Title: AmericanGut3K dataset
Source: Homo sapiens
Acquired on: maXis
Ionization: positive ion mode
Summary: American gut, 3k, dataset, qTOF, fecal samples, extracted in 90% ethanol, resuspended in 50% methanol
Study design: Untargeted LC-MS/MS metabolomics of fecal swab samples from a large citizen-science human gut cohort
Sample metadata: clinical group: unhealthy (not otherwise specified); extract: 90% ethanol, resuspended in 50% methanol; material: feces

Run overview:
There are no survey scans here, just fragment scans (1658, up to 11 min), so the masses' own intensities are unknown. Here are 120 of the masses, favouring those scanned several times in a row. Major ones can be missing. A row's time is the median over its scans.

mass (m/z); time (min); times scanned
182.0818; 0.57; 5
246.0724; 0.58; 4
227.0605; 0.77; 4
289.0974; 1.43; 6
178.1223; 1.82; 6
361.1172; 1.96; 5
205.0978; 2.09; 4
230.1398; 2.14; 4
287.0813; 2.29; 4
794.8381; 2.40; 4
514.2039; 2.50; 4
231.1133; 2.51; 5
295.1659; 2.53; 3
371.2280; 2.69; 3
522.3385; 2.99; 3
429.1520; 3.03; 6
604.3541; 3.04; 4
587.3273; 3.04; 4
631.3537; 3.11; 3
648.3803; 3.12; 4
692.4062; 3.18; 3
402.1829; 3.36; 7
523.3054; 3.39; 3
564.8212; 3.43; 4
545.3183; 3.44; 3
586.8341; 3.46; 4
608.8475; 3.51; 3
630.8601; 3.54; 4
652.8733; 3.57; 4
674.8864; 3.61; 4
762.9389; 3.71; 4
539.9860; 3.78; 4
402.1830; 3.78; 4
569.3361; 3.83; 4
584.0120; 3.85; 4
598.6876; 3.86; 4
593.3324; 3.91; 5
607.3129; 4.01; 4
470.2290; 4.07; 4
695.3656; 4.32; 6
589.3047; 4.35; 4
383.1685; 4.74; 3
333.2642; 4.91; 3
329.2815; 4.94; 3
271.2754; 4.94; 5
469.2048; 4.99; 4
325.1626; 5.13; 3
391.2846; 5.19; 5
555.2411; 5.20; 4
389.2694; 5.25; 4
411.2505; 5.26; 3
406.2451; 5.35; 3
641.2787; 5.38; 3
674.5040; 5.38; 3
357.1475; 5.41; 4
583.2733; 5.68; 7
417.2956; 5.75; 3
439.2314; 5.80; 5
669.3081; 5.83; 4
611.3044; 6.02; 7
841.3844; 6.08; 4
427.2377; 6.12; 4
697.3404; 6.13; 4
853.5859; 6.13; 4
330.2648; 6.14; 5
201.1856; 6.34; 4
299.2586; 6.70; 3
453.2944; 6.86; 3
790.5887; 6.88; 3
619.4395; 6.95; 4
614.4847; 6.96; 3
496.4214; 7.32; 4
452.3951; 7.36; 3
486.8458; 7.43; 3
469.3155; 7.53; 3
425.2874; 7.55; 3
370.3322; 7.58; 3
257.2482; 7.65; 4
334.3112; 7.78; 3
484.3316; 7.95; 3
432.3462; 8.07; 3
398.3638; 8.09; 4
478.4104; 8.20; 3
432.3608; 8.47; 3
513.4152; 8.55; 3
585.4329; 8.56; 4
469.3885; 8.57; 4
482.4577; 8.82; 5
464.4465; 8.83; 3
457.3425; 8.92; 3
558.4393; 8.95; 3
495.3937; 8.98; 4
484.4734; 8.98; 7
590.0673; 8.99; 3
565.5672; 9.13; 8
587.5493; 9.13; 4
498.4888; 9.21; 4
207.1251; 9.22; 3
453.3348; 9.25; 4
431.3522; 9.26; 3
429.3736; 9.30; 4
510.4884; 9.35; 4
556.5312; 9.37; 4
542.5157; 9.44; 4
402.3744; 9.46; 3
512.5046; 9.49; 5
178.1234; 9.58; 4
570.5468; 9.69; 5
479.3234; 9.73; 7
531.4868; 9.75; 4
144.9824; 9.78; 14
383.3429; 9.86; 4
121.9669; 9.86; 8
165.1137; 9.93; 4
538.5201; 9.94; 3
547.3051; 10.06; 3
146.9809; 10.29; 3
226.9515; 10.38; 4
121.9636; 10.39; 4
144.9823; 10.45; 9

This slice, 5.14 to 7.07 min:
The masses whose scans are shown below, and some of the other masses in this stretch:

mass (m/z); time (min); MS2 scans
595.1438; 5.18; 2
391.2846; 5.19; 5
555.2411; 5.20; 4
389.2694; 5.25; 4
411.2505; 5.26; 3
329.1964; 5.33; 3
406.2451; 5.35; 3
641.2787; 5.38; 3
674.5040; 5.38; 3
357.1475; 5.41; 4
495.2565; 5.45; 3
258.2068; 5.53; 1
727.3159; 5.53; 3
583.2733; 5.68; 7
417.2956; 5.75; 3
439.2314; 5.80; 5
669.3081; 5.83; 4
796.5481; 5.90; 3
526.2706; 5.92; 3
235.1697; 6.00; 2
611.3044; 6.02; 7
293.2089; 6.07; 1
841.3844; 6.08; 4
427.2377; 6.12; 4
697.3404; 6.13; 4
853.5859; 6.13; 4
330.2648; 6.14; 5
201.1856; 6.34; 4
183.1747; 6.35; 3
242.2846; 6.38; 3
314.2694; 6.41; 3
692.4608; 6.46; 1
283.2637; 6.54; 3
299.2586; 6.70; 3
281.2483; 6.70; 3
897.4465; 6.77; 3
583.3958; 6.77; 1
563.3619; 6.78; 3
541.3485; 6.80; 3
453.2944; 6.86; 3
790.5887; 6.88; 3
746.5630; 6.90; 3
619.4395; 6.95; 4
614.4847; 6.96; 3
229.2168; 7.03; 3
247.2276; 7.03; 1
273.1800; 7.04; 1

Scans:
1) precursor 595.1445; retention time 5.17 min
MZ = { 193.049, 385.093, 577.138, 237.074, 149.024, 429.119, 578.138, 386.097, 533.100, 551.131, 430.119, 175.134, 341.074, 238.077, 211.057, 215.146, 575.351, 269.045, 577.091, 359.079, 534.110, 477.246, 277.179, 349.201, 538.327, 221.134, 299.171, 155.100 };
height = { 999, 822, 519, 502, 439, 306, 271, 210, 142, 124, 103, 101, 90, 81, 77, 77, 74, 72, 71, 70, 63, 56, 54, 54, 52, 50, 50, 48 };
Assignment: Composition C30H27O13+; not identified further. A better scan would help confirm this.

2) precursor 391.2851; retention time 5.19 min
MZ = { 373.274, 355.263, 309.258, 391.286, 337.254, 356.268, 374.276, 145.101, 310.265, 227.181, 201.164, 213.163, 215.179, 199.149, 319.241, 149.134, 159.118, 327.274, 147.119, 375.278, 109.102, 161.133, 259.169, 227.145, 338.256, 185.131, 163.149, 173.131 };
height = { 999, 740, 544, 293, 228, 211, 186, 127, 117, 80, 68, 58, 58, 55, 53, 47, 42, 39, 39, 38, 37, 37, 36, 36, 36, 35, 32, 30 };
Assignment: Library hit: 12-Ketolithocholic acid; C24H38O4; [M+H]+; CC(CCC(=O)O)C1CCC2C3CCC4CC(O)CCC4(C)C3CC(=O)C12C. Class: Lipids and lipid-like molecules > Steroids and steroid derivatives.
Annotated peaks: 145.101 C11H13+; 161.133 C12H17+; 163.149 C12H19+; 199.149 C15H19+; 201.164 C15H21+; 215.179 C16H23+; 227.181 C17H23+; 259.169 C17H23O2+; 309.258 C23H33+; 310.265 C23H34+•; 337.254 C24H33O+ loss of 3 H2O; 355.263 C24H35O2+ loss of 2 H2O; 373.274 C24H37O3+ loss of H2O; 391.286 C24H39O4+ (precursor)

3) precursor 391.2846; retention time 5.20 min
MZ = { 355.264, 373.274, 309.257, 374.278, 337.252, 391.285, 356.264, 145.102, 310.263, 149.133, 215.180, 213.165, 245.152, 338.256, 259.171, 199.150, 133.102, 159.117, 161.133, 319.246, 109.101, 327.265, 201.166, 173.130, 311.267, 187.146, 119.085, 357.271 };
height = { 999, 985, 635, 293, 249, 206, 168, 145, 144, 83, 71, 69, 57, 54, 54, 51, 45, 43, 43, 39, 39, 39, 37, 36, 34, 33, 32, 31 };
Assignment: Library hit: 12-Ketolithocholic acid; C24H38O4; [M+H]+; C12CCC3CC(O)CCC3(C)C1CC(=O)C1(C)C(C(C)CCC(=O)O)CCC21. A positional isomer or stereoisomer could give the same spectrum. Belongs to Steroids and steroid derivatives.
Annotated peaks: 145.102 C11H13+; 149.133 C11H17+; 161.133 C12H17+; 199.150 C15H19+; 201.166 C15H21+; 213.165 C16H21+; 215.180 C16H23+; 259.171 C17H23O2+; 309.257 C23H33+; 355.264 C24H35O2+ loss of 2 H2O; 373.274 C24H37O3+ loss of H2O; 391.285 C24H39O4+ (precursor)

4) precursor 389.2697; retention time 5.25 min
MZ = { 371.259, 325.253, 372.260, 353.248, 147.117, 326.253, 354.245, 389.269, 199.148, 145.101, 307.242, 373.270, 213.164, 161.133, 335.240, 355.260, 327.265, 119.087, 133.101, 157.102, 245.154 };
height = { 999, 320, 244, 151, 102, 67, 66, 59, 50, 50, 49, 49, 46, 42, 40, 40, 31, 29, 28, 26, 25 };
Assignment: Composition C24H37O4+; not identified further. Estimated probability 1.00.
Annotated peaks: 145.101 C11H13+; 147.117 C11H15+; 161.133 C12H17+; 199.148 C15H19+; 213.164 C16H21+; 307.242 C23H31+; 325.253 C23H33O+ loss of CH2O2 + H2O; 353.248 C24H33O2+ loss of 2 H2O; 371.259 C24H35O3+ loss of H2O; 389.269 C24H37O4+ (precursor)

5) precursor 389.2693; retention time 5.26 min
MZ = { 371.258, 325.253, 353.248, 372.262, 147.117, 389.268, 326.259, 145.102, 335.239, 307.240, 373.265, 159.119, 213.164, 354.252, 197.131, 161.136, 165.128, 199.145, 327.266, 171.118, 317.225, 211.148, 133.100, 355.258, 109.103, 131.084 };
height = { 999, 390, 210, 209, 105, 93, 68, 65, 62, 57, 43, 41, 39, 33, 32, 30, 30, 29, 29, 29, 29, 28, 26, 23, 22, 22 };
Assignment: Composition C24H37O4+; not identified further. Estimated probability 1.00. Likely class: Steroids and steroid derivatives.
Annotated peaks: 145.102 C11H13+; 147.117 C11H15+; 325.253 C23H33O+ loss of CH2O2 + H2O; 335.239 C24H31O+ loss of 3 H2O; 353.248 C24H33O2+ loss of 2 H2O; 371.258 C24H35O3+ loss of H2O; 389.268 C24H37O4+ (precursor)

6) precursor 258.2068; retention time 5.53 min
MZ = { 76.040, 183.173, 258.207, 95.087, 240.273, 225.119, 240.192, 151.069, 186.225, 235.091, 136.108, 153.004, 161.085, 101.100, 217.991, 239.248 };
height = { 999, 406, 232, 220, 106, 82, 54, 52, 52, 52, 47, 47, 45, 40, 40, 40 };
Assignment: Best ion formula, uncertain: C14H28NO3+. This ion alone may not settle the call. Estimated probability 0.60.

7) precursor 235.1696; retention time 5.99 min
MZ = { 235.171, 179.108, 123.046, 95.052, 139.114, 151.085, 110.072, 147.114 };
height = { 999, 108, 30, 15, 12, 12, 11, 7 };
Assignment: Ion C15H23O2+, likely [M+H]+ of C15H22O2; structure open. Estimated probability 0.91.
Candidates for C15H22O2 [M+H]+, with the chance of each: 0.12 CCc1ccc(C(=O)OC(CC)C(C)C)cc1; 0.05 heptyl 2-methylbenzoate, CCCCCCCOC(=O)c1ccccc1C; 0.04 3,5-Di-tert-butylsalicylaldehyde, CC(C)(C)c1cc(C=O)c(O)c(C(C)(C)C)c1; 0.79 other
Annotated peaks: 179.108 C11H15O2+ loss of C4H8; 235.171 C15H23O2+ (precursor)

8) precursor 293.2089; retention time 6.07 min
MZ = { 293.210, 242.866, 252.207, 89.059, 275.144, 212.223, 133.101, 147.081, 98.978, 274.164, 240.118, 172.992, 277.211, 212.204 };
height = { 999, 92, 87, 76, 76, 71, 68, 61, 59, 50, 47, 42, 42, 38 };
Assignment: Composition C16H30NaO3+; not identified further. This ion alone may not settle the call.

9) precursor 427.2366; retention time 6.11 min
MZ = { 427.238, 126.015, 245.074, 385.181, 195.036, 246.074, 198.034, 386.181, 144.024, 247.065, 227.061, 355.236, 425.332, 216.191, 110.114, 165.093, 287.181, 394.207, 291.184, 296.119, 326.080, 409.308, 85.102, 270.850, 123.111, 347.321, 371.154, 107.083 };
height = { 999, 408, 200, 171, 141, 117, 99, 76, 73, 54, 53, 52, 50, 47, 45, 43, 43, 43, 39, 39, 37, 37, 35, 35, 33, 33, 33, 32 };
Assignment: By mass alone: 85.102 C6H13+. No confident formula. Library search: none.

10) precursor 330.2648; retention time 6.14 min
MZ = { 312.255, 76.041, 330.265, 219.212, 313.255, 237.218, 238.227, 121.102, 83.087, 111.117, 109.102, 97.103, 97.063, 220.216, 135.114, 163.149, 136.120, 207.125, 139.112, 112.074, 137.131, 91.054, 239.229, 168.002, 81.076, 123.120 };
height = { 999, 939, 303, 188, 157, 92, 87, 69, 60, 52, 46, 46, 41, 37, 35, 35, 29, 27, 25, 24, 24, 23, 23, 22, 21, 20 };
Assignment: [M+H]+, C18H35NO4, CCCCCCCCCCCCCC(O)CC(=O)NCC(=O)O, 3-hydroxyhexadecanoyl glycine [level 2] Chain isomers are possible. Compound class: Carboxylic acids and derivatives.
Annotated peaks: 76.041 C2H6NO2+; 83.087 C6H11+; 109.102 C8H13+; 111.117 C8H15+; 121.102 C9H13+; 139.112 C9H15O+; 163.149 C12H19+; 219.212 C16H27+; 312.255 C18H34NO3+ loss of H2O; 330.265 C18H36NO4+ (precursor)

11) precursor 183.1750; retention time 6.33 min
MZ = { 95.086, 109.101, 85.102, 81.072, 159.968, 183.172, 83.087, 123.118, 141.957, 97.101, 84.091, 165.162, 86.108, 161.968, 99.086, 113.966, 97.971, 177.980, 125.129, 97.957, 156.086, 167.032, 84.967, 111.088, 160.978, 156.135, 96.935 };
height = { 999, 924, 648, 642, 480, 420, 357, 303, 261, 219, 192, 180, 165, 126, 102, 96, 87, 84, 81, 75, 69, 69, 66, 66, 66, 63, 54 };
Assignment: Composition C12H23O+; not identified further. This ion alone may not settle the call. Estimated probability 0.97.
Annotated peaks: 85.102 C6H13+ loss of C6H10O; 95.086 C7H11+ loss of C5H12O; 97.101 C7H13+ loss of C5H10O; 109.101 C8H13+ loss of C4H10O; 123.118 C9H15+ loss of C3H8O

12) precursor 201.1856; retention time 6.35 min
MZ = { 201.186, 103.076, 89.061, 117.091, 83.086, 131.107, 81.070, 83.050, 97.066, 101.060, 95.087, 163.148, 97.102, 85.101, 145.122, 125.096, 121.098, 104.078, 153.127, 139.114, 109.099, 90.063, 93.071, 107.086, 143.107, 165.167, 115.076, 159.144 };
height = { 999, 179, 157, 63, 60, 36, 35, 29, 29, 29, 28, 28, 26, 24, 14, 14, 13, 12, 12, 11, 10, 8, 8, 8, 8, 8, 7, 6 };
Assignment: Composition C12H25O2+; not identified further. Estimated probability 1.00. Likely class: Fatty Acyls.
Annotated peaks: 81.070 C6H9+; 83.050 C5H7O+; 83.086 C6H11+; 85.101 C6H13+; 95.087 C7H11+; 97.102 C7H13+; 101.060 C5H9O2+; 103.076 C5H11O2+ loss of C7H14; 107.086 C8H11+; 115.076 C6H11O2+ loss of C6H14; 117.091 C6H13O2+ loss of C6H12; 131.107 C7H15O2+ loss of C5H10; 143.107 C8H15O2+ loss of C4H10; 145.122 C8H17O2+ loss of C4H8; 201.186 C12H25O2+ (precursor)

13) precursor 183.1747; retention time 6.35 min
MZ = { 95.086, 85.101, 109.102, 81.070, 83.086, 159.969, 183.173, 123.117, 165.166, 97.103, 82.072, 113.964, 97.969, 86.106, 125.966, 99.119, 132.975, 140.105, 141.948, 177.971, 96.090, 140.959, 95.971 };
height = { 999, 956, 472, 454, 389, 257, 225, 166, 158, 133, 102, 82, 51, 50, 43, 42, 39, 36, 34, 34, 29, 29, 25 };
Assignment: Composition C12H23O+; not identified further. Estimated probability 1.00.
Annotated peaks: 81.070 C6H9+; 83.086 C6H11+; 85.101 C6H13+ loss of C6H10O; 95.086 C7H11+ loss of C5H12O; 109.102 C8H13+ loss of C4H10O; 123.117 C9H15+ loss of C3H8O; 183.173 C12H23O+ (precursor)

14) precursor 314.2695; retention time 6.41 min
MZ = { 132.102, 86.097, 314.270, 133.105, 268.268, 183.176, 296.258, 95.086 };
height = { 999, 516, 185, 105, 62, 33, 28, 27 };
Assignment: Ion C18H36NO3+, likely [M+H]+ of C18H35NO3; structure open. Estimated probability 0.98. Likely class: Carboxylic acids and derivatives.
Annotated peaks: 86.097 C5H12N+; 132.102 C6H14NO2+; 314.270 C18H36NO3+ (precursor)

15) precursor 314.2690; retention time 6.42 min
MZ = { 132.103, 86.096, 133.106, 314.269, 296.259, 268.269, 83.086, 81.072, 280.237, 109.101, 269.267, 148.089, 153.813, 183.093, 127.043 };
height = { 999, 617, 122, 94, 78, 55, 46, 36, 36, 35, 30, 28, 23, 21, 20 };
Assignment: Ion C18H36NO3+, likely [M+H]+ of C18H35NO3; structure open. Estimated probability 0.96. Likely class: Carboxylic acids and derivatives.
Annotated peaks: 83.086 C6H11+; 86.096 C5H12N+; 132.103 C6H14NO2+; 296.259 C18H34NO2+ loss of H2O; 314.269 C18H36NO3+ (precursor)

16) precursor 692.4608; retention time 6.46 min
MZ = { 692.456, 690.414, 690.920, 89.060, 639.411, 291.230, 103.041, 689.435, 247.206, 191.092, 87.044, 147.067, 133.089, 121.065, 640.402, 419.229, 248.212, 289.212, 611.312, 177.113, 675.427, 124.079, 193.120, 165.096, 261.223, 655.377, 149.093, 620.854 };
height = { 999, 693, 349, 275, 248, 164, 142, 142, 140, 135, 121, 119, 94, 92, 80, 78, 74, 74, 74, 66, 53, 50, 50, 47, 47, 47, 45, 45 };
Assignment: Best ion formula, uncertain: C35H66NO12+. A better scan would help confirm this.

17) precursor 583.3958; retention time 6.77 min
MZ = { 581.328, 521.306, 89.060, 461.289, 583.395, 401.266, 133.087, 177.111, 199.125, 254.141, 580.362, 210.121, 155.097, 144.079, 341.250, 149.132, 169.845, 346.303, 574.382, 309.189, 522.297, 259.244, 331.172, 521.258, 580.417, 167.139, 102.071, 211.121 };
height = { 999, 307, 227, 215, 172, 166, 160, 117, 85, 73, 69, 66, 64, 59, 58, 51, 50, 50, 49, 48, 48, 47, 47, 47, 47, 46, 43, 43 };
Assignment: By mass alone: 89.060 C4H9O2+. Possible markers: 89.060 (polyethylene glycol unit). No confident formula. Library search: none.

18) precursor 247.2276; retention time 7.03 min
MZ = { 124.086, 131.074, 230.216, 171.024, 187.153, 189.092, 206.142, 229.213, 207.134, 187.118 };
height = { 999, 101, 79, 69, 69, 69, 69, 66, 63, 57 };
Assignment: Best ion formula, uncertain: C14H31O3+. This ion alone may not settle the call. Some main peaks are unassigned, so the spectrum may be mixed.

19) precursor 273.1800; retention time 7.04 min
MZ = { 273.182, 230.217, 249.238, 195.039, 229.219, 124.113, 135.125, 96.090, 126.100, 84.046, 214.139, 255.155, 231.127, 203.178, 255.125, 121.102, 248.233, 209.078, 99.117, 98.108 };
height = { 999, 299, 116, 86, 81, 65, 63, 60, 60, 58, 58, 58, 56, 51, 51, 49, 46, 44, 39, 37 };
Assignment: By mass alone: 124.113 C8H14N+, 121.102 C9H13+, 99.117 C7H15+. No confident formula. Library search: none.

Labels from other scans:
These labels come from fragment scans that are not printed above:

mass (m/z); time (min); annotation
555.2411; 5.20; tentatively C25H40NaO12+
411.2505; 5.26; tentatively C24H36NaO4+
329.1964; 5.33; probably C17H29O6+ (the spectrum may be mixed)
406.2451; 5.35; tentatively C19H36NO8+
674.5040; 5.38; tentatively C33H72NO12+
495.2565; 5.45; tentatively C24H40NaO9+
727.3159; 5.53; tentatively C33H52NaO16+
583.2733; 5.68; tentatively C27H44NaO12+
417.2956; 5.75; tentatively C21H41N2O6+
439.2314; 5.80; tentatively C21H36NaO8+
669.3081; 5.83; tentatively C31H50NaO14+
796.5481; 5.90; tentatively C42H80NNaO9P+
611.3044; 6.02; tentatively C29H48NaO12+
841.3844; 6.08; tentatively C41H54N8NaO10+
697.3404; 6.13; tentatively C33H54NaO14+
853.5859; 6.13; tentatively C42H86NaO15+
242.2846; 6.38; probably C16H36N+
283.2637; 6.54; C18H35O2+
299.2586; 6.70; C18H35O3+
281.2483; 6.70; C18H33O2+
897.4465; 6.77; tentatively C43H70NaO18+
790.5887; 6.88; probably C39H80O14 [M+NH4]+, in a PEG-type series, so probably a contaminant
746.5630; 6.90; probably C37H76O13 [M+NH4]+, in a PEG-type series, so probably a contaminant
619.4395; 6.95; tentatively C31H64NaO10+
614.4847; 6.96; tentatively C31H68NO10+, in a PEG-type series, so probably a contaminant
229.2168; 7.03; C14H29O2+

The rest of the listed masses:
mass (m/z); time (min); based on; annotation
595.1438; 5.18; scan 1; probably C30H27O13+
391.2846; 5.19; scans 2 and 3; putatively 12-Ketolithocholic acid, C24H38O4 [M+H]+
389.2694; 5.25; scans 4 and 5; C24H37O4+
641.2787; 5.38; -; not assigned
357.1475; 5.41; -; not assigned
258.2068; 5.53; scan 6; tentatively C14H28NO3+
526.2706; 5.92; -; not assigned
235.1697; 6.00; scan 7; probably C15H22O2 [M+H]+
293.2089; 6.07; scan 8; probably C16H30NaO3+
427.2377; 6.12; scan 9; not assigned
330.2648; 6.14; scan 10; putatively 3-hydroxyhexadecanoyl glycine or an isomer, C18H35NO4 [M+H]+
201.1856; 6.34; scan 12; C12H25O2+
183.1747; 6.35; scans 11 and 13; probably C12H23O+
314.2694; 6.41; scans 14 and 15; probably C18H35NO3 [M+H]+
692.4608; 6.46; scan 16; tentatively C35H66NO12+
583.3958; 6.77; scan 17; not assigned
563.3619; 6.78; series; probably a PEG-type polymer or detergent, in a series 44.026 Da apart in neutral mass
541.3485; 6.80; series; probably a PEG-type polymer or detergent, in a series 44.026 Da apart in neutral mass
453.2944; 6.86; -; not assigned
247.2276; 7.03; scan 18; tentatively C14H31O3+ (the spectrum may be mixed)
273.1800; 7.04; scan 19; not assigned